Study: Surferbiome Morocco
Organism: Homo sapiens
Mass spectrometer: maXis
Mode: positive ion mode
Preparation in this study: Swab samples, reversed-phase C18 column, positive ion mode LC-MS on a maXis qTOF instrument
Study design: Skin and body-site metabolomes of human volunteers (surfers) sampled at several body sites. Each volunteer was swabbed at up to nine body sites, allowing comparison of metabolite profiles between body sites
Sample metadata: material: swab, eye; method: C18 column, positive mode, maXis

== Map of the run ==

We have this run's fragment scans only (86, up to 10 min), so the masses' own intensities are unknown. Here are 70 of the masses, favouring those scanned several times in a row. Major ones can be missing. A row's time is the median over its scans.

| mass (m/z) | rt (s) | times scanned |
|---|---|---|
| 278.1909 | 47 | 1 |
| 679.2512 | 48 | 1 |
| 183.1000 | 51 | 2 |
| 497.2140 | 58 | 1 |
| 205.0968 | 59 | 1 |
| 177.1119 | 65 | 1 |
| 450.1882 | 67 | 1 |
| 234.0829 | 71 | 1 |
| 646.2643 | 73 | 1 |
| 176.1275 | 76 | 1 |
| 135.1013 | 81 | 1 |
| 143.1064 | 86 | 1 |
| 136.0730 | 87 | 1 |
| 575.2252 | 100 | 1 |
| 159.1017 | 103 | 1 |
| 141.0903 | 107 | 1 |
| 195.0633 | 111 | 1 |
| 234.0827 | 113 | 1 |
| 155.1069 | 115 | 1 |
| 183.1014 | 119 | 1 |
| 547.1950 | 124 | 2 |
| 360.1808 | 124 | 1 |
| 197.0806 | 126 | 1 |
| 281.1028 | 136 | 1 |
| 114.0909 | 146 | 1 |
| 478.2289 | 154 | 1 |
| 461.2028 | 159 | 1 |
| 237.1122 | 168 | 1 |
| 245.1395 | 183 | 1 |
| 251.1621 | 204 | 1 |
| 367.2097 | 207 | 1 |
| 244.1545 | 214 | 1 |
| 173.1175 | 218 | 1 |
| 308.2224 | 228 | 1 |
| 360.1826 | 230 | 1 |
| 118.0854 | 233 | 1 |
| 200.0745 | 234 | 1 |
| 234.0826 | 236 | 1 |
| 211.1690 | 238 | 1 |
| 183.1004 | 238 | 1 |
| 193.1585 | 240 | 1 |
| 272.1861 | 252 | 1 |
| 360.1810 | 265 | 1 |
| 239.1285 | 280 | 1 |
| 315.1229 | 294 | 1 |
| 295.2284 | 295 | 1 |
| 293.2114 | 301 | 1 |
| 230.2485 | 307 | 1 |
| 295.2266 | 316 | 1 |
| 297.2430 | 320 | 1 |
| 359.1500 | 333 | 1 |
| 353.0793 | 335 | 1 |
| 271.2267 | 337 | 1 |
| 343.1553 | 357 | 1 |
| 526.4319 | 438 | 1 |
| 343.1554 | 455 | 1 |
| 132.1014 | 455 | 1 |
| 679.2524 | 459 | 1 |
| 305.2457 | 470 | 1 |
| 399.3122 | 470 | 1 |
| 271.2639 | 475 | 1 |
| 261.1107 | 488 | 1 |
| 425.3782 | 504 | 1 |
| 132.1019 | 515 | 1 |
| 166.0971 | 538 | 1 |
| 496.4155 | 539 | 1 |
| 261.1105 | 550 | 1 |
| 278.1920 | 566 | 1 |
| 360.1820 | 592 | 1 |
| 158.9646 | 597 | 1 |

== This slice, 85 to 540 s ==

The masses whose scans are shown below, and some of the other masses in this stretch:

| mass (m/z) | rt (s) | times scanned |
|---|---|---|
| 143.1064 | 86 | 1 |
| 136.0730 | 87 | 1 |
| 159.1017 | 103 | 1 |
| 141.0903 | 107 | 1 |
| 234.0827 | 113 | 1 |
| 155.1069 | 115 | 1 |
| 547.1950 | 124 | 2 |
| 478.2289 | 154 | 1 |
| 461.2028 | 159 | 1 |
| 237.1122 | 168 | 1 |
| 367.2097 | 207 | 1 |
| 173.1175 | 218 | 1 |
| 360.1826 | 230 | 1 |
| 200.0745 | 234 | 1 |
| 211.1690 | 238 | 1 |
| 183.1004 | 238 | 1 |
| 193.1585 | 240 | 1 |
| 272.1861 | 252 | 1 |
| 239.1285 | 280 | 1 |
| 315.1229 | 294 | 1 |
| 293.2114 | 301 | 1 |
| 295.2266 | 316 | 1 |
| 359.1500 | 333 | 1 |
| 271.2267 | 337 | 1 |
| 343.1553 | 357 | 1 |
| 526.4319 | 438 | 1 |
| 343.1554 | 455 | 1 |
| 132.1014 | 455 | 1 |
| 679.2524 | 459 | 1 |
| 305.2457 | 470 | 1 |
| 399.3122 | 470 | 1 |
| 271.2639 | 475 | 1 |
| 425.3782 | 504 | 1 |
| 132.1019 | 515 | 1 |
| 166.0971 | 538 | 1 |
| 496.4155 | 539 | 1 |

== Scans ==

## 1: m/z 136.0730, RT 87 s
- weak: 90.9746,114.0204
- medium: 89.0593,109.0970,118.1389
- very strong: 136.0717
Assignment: Low-mass fragments fit 89.0593 C4H9O2+. Often a marker: 89.0593 (polyethylene glycol unit); isomers are possible. No confident formula. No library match.

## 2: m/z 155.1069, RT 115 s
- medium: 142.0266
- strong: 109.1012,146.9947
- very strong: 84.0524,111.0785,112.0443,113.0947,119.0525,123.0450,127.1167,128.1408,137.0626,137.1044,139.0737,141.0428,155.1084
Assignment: Tentative composition C9H15O2+. This scan alone may not settle the call. Some main peaks are unassigned, so the spectrum may be mixed.

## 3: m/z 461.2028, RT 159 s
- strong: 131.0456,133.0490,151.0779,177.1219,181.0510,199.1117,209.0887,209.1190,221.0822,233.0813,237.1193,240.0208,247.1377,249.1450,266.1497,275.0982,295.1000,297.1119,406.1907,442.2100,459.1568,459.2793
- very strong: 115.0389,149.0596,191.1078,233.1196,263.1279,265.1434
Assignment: C21H33O11+; most likely C21H32O11 as [M+H]+. No structure assigned. This scan alone may not settle the call. (p = 0.74).
Fragment ions:
  115.0389: C5H7O3+
  133.0490: C5H9O4+
  149.0596: C9H9O2+
  151.0779: C9H11O2+
  181.0510: C9H9O4+
  191.1078: C12H15O2+
  199.1117: C14H15O+
  209.1190: C12H17O3+
  221.0822: C12H13O4+
  233.0813: C13H13O4+
  233.1196: C14H17O3+
  263.1279: C15H19O4+
  265.1434: C15H21O4+
  275.0982: C8H19O10+
  297.1119: C18H17O4+

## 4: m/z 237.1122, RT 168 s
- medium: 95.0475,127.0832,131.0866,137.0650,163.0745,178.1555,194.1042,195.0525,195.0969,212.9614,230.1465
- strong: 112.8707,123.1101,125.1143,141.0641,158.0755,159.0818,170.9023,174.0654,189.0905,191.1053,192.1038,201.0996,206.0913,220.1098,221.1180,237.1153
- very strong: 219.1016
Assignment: Losses from the precursor: H2O to 219.1016, CH2O2 to 191.1053. No confident formula. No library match.

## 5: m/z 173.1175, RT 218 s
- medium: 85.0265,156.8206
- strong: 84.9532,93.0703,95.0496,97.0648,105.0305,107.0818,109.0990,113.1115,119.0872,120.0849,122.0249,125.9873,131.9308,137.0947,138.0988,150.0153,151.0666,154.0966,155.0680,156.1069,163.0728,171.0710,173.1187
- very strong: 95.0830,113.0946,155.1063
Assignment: Ion formula C9H17O3+; adduct and structure open. Some main peaks are unassigned, so the spectrum may be mixed.

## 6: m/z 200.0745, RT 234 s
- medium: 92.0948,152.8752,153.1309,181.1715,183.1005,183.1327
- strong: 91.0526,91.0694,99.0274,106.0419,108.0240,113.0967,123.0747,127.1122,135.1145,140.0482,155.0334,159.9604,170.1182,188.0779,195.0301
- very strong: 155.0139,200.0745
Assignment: Ion formula C9H14NO2S+; adduct and structure open. This scan alone may not settle the call. Some main peaks are unassigned, so the spectrum may be mixed.

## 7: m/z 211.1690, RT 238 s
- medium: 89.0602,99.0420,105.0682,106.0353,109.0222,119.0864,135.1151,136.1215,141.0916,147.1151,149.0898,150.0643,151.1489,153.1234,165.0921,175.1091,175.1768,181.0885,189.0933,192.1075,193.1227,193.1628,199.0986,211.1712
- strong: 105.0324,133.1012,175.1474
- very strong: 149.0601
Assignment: Ion formula C13H23O2+; adduct and structure open. This scan alone may not settle the call. Some main peaks are unassigned, so the spectrum may be mixed.

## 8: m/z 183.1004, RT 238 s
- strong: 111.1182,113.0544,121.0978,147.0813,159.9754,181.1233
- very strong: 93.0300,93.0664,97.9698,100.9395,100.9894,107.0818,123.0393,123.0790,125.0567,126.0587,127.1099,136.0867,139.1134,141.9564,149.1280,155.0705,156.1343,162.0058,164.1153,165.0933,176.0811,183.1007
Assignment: Losses from the precursor: C2H4 to 155.0705, C2H4O2 to 123.0790. Low-mass fragments fit 111.1182 C8H15+. No confident formula. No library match.

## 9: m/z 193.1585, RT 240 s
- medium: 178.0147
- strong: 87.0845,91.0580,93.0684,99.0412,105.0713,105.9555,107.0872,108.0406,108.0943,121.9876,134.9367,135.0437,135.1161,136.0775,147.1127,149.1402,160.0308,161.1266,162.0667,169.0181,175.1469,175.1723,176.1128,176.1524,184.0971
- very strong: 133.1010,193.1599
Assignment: Ion formula C13H21O+; adduct and structure open. This scan alone may not settle the call. Some main peaks are unassigned, so the spectrum may be mixed.

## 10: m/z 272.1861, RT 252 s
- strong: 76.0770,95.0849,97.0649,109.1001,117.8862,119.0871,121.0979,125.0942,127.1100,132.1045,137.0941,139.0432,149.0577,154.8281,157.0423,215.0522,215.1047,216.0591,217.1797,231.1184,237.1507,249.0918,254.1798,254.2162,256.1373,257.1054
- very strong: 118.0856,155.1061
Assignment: Losses from the precursor: H2O + NH3 to 237.1507. Low-mass fragments fit 132.1045 C6H14NO2+, 118.0856 C5H12NO2+, 76.0770 C3H10NO+. No confident formula. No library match.

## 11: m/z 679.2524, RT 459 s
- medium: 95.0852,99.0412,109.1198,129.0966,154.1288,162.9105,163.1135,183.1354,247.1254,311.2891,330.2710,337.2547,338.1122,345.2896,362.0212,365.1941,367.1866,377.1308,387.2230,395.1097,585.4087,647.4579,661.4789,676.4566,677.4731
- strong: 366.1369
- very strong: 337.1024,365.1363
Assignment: No confident formula. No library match.

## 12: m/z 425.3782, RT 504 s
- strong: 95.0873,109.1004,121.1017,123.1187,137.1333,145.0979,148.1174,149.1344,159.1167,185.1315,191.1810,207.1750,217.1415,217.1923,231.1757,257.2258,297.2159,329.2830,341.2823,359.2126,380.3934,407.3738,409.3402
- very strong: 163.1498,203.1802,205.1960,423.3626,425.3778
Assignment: C30H49O+; most likely C30H48O as [M+H]+. No structure assigned.

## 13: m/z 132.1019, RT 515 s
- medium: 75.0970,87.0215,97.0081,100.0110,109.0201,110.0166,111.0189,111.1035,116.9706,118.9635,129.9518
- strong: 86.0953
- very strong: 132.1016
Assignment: Ion formula C6H14NO2+; adduct and structure open. This scan alone may not settle the call.

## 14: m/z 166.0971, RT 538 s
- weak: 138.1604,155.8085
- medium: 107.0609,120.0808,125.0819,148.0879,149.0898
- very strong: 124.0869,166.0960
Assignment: Losses from the precursor: C2H2O to 124.0869. Tentative formulas, best first: C8H12N3O+ 0.67. If right, neutral C8H11N3O, [M+H]+. Under C8H12N3O+: assigned ions: 148.0879 C8H10N3+, 124.0869 C6H10N3+, 107.0609 C6H7N2+. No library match.

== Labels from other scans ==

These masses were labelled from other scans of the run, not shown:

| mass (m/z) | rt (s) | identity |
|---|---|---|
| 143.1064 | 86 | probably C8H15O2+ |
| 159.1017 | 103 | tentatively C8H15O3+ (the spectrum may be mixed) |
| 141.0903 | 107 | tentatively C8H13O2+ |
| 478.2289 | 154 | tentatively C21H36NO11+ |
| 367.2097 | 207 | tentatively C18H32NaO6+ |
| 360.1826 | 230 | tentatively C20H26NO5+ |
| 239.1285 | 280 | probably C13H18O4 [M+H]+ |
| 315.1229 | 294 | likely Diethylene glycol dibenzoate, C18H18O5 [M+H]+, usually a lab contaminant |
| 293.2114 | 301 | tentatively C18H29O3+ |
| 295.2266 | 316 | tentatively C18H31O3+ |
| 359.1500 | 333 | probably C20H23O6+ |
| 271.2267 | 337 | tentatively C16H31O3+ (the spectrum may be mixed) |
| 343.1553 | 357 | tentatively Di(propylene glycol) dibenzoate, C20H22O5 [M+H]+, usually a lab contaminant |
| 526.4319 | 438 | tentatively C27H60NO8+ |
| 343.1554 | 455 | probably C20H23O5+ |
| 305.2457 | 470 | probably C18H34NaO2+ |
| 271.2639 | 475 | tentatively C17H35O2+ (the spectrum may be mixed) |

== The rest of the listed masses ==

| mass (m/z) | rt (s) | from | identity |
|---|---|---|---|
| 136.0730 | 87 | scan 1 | no label |
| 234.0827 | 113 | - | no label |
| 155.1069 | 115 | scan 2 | tentatively C9H15O2+ (the spectrum may be mixed) |
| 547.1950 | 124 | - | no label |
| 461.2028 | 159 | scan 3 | probably C21H32O11 [M+H]+ |
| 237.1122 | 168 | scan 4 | no label |
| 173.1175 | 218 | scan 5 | probably C9H17O3+ (the spectrum may be mixed) |
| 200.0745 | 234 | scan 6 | probably C9H14NO2S+ (the spectrum may be mixed) |
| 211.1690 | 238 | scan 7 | probably C13H23O2+ (the spectrum may be mixed) |
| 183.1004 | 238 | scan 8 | no label |
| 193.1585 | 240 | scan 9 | probably C13H21O+ (the spectrum may be mixed) |
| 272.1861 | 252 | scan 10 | no label |
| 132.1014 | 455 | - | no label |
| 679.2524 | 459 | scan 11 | no label |
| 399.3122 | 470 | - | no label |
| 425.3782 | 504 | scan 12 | probably C30H48O [M+H]+ |
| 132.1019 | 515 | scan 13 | probably C6H14NO2+ |
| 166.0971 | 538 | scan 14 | no label |
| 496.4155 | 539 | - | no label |